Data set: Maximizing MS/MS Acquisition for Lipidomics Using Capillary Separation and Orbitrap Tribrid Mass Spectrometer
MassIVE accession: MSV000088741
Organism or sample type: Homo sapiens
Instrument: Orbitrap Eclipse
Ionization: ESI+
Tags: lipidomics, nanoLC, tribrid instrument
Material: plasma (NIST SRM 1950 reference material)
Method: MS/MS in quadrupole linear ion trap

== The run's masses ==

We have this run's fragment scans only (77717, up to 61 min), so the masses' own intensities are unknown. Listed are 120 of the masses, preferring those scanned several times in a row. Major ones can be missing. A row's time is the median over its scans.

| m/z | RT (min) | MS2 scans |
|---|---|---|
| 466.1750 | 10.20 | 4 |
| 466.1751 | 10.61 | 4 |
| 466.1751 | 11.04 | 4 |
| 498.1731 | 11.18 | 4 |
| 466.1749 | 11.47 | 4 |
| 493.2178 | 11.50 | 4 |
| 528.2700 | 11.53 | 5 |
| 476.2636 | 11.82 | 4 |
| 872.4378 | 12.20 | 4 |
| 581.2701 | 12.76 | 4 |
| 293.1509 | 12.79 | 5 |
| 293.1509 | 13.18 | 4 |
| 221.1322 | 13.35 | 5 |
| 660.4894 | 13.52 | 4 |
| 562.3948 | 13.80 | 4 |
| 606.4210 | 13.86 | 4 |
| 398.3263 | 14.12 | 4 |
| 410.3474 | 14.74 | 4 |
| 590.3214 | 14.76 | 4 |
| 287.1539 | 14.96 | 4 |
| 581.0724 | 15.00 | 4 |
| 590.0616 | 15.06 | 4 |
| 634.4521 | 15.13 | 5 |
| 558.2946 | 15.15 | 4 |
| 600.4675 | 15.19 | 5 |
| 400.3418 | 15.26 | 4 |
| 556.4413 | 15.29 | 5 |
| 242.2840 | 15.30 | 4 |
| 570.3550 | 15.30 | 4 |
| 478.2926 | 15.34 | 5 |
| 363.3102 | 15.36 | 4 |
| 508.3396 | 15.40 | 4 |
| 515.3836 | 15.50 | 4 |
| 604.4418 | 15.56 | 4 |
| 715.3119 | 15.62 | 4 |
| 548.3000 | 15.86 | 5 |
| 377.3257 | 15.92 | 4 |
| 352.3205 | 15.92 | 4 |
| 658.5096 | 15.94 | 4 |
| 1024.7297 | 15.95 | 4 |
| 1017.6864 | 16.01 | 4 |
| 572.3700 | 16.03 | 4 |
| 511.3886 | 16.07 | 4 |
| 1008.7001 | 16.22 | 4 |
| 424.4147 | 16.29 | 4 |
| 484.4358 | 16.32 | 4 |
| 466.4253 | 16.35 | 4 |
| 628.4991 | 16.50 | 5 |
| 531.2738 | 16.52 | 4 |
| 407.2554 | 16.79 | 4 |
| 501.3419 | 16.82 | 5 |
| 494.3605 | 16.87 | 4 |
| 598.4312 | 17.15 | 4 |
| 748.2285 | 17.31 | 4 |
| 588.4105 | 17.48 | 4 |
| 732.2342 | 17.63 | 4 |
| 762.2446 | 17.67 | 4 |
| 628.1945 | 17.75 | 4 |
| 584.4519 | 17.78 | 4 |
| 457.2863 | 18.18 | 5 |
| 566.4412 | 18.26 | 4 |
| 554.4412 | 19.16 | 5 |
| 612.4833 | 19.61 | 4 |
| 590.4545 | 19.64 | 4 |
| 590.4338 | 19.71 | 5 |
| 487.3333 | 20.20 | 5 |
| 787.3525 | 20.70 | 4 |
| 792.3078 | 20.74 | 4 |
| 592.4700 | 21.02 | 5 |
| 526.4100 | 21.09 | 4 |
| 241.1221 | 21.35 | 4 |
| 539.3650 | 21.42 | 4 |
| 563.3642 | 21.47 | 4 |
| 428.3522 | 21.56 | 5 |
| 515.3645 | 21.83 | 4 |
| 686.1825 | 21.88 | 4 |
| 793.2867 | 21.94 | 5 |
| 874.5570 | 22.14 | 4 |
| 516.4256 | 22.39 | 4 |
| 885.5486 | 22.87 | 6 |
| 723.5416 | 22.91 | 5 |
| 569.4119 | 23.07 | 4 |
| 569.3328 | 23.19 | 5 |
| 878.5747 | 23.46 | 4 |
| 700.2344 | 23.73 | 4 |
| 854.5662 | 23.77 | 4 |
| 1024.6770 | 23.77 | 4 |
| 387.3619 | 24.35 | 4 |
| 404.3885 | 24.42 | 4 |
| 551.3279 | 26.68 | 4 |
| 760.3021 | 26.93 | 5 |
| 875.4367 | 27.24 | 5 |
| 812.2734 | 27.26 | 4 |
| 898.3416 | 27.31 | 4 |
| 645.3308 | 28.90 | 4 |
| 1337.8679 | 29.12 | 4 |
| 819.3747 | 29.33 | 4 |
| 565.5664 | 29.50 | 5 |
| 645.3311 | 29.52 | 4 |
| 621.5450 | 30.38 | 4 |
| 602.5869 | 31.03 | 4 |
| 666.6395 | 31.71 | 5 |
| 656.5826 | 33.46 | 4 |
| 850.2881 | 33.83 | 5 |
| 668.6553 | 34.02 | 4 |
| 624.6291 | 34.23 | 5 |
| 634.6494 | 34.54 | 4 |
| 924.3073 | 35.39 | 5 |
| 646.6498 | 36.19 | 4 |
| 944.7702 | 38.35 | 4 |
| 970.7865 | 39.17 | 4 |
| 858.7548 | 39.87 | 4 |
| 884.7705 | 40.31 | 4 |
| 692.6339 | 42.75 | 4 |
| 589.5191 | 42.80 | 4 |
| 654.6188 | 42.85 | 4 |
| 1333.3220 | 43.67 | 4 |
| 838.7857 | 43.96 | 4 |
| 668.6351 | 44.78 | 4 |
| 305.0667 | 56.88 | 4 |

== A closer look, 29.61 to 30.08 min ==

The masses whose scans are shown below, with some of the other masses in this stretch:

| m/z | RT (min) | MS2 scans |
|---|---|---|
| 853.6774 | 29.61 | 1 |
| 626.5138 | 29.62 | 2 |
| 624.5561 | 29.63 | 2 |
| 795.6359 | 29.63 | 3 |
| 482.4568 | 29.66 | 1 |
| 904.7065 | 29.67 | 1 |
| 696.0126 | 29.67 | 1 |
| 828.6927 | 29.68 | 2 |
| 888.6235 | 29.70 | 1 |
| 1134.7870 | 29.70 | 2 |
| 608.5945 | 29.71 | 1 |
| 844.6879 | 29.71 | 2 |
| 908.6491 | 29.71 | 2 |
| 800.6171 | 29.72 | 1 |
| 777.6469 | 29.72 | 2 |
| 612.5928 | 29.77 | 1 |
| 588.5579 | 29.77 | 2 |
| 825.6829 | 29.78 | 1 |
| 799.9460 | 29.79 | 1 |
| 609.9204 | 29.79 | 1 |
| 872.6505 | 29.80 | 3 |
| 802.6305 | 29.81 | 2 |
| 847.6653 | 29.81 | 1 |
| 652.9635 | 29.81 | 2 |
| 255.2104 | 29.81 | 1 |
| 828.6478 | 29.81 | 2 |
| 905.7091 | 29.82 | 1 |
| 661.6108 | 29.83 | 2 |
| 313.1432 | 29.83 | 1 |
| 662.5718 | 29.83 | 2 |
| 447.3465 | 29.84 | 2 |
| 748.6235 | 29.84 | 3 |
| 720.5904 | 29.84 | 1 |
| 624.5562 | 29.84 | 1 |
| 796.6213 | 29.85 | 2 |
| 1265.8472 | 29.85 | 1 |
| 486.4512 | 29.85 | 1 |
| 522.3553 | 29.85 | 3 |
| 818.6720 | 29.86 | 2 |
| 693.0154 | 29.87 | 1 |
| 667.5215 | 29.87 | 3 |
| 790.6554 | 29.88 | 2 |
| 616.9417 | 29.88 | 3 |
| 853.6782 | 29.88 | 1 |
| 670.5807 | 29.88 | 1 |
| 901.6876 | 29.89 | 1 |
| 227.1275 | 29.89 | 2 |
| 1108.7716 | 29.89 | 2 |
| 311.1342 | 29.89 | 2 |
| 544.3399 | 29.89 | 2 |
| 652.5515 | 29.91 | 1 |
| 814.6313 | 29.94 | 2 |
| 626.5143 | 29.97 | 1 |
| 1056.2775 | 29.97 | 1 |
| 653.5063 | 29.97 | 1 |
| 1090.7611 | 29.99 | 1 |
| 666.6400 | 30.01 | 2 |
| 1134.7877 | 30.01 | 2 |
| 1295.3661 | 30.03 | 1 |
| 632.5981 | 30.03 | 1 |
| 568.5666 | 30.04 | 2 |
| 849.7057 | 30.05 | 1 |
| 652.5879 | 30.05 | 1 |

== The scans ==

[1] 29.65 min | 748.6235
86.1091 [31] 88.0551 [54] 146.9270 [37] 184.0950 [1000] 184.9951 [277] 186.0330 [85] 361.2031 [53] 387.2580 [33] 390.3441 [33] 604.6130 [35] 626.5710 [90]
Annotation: Tentative composition C42H87NO7P+. A better scan would help confirm this.

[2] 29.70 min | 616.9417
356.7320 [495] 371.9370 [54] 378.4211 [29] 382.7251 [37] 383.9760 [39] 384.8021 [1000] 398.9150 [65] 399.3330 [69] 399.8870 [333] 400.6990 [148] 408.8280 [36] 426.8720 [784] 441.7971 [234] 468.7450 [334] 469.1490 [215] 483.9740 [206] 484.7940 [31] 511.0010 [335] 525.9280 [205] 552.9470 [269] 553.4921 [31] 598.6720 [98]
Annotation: Likely inorganic or metal-containing ion. Estimated probability 0.65.

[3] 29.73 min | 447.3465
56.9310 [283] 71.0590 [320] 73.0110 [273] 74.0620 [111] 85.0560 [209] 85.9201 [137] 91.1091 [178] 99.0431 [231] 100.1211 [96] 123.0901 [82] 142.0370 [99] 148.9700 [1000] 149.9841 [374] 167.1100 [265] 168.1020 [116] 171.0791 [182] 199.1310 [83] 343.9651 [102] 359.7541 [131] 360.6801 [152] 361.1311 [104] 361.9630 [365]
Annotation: Tentative composition C28H47O4+. Some main peaks are unassigned, so the spectrum may be mixed.

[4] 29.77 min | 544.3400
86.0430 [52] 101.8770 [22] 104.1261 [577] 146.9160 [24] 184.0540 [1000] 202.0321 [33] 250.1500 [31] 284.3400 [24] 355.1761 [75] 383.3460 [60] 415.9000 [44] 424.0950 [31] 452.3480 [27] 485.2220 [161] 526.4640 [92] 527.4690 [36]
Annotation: Tentative composition C28H51NO7P+. A better scan would help confirm this. Some main peaks are unassigned, so the spectrum may be mixed.

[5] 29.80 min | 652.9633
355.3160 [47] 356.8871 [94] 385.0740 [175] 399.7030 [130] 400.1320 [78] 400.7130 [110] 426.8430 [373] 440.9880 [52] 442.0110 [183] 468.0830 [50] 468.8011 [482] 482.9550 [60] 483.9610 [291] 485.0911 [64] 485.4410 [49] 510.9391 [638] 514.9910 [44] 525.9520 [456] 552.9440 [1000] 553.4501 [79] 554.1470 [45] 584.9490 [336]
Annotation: Likely inorganic or metal-containing ion. Estimated probability 0.65.

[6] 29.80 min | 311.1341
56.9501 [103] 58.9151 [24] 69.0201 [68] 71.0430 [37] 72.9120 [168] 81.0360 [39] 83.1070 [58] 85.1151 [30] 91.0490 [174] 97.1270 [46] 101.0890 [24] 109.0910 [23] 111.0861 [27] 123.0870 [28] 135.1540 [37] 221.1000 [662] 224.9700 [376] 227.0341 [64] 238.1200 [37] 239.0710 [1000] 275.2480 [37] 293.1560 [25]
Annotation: Likely siloxane background ion. A better scan would help confirm this. Estimated probability 0.93.

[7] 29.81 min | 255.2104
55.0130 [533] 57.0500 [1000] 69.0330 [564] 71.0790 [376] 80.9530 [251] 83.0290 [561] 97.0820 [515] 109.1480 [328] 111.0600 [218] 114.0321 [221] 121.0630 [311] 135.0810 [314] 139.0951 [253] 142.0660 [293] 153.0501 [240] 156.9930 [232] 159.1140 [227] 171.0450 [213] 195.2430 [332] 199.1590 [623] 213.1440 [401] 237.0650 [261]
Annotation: No formula scored well. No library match.

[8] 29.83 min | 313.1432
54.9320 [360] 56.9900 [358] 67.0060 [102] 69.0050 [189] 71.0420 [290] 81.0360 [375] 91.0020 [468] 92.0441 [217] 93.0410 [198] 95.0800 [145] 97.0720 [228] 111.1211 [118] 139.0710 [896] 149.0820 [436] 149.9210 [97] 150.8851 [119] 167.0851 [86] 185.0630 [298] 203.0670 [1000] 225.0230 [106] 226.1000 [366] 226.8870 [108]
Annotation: No formula scored well. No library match.

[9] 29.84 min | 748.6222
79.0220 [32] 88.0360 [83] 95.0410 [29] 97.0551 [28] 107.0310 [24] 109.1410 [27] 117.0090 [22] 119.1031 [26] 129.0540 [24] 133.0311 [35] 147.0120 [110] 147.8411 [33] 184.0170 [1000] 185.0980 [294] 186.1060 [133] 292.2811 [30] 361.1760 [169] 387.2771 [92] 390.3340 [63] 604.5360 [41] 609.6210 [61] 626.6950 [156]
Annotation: Ion formula C42H87NO7P+; adduct and structure open. A better scan would help confirm this.

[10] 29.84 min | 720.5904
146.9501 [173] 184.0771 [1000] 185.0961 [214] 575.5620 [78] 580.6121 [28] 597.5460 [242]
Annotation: Ion formula C40H83NO7P+; adduct and structure open.

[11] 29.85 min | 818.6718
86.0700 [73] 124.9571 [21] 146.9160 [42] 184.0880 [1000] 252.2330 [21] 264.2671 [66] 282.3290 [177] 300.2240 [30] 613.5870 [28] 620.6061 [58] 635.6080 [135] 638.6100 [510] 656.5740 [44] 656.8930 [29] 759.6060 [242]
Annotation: Tentative composition C46H92NO10+.

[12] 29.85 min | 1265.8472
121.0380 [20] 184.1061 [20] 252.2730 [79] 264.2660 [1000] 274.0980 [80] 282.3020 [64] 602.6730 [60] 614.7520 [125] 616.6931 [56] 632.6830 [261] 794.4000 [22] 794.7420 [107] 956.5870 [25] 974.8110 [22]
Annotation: Tentative composition C65H121N2O21+.

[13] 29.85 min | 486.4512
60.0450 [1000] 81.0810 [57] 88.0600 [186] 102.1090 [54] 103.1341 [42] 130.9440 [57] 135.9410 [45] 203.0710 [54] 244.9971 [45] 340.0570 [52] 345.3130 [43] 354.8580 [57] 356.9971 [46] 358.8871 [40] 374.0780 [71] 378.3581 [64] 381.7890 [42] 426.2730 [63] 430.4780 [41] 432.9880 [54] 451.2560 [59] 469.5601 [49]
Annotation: A weak lead: Cer 29:0;O3, C29H59NO4, [M+H]+. Estimated probability 0.57.
Peaks: 60.0450: C2H6NO+

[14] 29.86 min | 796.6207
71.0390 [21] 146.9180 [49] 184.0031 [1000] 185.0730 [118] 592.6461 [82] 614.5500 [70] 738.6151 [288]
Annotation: Tentative composition C46H87NO7P+. Estimated probability 0.72.
Peaks: 614.5500: C40H72NO3+ loss of C6H15O4P; 738.6151: C44H85NO5P+ loss of C2H2O2

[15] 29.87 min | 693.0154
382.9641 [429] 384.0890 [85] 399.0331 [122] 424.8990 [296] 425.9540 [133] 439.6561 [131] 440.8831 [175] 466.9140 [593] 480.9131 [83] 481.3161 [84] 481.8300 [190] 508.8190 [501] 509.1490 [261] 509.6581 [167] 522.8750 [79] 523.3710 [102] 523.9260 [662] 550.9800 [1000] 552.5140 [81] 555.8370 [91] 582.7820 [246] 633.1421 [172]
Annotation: Likely inorganic or metal-containing ion. Estimated probability 0.65.

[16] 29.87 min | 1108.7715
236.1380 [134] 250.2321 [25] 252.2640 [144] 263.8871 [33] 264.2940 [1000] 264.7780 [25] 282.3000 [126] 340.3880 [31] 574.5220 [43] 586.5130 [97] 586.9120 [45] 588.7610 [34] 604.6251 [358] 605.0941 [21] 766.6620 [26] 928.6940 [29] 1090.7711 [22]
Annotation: Tentative composition C58H110NO18+. A better scan would help confirm this. Some main peaks are unassigned, so the spectrum may be mixed.

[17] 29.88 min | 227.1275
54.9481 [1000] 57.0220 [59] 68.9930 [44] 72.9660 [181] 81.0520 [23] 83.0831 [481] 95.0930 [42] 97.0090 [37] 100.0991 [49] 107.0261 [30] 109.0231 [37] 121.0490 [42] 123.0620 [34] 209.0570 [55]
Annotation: Ion formula C12H19O4+; adduct and structure open. A better scan would help confirm this. Some main peaks are unassigned, so the spectrum may be mixed.

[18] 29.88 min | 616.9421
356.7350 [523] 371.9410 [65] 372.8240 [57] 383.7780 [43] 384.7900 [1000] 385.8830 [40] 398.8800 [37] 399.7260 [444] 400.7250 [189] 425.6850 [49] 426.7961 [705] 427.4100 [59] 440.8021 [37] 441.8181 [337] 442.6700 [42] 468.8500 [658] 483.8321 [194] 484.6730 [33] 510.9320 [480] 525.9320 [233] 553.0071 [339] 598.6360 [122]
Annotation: Likely inorganic or metal-containing ion. Estimated probability 0.65.

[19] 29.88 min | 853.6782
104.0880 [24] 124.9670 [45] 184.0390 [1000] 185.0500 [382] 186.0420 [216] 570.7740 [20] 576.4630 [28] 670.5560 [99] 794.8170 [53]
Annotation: Tentative composition C49H94N2O7P+.
Peaks: 184.0390: C11H6NO2+

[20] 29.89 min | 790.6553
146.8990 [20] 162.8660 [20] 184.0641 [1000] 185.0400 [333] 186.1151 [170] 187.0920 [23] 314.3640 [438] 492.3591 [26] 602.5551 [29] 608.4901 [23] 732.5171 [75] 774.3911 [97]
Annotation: Tentative composition C48H88NO7+. A better scan would help confirm this. Some main peaks are unassigned, so the spectrum may be mixed.

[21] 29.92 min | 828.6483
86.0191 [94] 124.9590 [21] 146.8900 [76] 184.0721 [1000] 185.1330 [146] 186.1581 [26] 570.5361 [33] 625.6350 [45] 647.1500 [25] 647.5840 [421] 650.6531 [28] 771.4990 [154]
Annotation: Ion formula C47H91NO8P+; adduct and structure open. Estimated probability 0.94.
Peaks: 184.0721: C5H15NO4P+; 647.5840: C41H77NO4+•

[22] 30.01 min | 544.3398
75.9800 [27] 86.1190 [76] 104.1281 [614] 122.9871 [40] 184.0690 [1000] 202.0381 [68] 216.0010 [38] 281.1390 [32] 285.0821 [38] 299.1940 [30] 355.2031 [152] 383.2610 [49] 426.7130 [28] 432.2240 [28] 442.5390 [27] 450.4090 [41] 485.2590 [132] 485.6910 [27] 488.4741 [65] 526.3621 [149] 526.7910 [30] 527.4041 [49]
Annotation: Ion formula C28H51NO7P+; adduct and structure open.

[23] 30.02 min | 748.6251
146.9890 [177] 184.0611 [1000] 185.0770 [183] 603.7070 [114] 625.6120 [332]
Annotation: Tentative composition C42H87NO7P+. A better scan would help confirm this.

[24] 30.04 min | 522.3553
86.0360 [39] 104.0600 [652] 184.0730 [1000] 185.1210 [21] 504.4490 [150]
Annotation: Tentative composition C26H53NO7P+. Estimated probability 0.87. Class: Glycerophospholipids.
Peaks: 184.0730: C5H15NO4P+

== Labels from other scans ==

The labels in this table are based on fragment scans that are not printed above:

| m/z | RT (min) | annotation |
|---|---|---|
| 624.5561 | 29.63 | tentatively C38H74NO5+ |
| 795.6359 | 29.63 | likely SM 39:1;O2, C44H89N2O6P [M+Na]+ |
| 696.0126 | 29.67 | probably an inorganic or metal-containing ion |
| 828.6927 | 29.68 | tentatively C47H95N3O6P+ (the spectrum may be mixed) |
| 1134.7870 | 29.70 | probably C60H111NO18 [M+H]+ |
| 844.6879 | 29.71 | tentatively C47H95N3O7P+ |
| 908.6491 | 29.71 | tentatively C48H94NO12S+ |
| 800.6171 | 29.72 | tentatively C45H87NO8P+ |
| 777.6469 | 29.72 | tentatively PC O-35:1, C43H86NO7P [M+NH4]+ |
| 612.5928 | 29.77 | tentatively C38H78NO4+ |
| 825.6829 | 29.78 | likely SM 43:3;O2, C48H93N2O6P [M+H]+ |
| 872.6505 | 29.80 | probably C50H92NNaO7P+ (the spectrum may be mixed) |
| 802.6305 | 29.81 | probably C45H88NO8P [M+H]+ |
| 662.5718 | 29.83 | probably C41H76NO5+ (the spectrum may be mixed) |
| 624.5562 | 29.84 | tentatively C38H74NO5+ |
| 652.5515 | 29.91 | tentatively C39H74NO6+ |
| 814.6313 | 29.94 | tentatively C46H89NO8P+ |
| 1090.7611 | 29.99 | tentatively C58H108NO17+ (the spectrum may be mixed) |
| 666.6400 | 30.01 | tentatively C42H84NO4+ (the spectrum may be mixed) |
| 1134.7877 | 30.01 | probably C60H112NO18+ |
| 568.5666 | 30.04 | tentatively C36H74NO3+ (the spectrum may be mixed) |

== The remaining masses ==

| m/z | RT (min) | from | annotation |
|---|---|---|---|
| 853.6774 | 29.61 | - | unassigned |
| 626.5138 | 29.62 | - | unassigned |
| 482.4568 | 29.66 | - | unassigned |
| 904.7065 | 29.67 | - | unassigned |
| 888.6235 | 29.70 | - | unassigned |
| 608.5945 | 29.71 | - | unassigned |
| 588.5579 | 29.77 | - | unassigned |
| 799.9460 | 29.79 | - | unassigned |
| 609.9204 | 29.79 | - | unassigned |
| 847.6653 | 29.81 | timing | probably [M+Na]+ of the molecule that gives 825.6829 (likely SM 43:3;O2) |
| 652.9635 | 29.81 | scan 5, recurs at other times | probably an inorganic or metal-containing ion (perhaps background, or a peak's tail) |
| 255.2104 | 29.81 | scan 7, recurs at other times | unassigned (perhaps background, or a peak's tail) |
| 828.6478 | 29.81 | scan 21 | C47H91NO8P+ |
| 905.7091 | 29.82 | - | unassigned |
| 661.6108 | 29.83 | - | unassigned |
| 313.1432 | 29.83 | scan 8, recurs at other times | unassigned (perhaps background, or a peak's tail) |
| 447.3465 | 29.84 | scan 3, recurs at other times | tentatively C28H47O4+ (the spectrum may be mixed) (perhaps background, or a peak's tail) |
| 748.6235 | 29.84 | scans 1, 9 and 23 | tentatively C42H87NO7P+ |
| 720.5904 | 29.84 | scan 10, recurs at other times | probably C40H83NO7P+ (perhaps background, or a peak's tail) |
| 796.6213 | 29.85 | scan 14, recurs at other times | tentatively C46H87NO7P+ (perhaps background, or a peak's tail) |
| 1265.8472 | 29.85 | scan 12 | tentatively C65H121N2O21+ |
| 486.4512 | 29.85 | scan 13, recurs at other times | tentatively Cer 29:0;O3, C29H59NO4 [M+H]+ (perhaps background, or a peak's tail) |
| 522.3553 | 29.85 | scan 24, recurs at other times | tentatively C26H53NO7P+ (perhaps background, or a peak's tail) |
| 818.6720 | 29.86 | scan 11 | tentatively C46H92NO10+ |
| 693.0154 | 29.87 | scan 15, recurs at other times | probably an inorganic or metal-containing ion (perhaps background, or a peak's tail) |
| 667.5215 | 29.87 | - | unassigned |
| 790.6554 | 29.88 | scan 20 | tentatively C48H88NO7+ (the spectrum may be mixed) |
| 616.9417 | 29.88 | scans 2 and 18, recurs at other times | probably an inorganic or metal-containing ion (perhaps background, or a peak's tail) |
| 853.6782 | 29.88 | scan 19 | tentatively C49H94N2O7P+ |
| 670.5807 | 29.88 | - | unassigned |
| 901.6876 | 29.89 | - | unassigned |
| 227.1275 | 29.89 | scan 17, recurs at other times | probably C12H19O4+ (the spectrum may be mixed) (perhaps background, or a peak's tail) |
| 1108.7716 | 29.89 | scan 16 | tentatively C58H110NO18+ (the spectrum may be mixed) |
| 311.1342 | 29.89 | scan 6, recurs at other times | probably a siloxane background ion (perhaps background, or a peak's tail) |
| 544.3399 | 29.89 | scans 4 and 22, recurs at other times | tentatively C28H51NO7P+ (the spectrum may be mixed) (perhaps background, or a peak's tail) |
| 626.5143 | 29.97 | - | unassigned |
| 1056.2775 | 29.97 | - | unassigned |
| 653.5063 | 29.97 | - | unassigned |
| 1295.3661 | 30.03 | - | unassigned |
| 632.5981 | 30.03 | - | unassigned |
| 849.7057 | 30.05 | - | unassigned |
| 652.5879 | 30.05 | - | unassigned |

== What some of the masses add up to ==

- At 29.78 min, 2 masses probably come from one molecule, likely SM 43:3;O2 (C48H93N2O6P): 825.6829 [M+H]+ and 847.6653 [M+Na]+.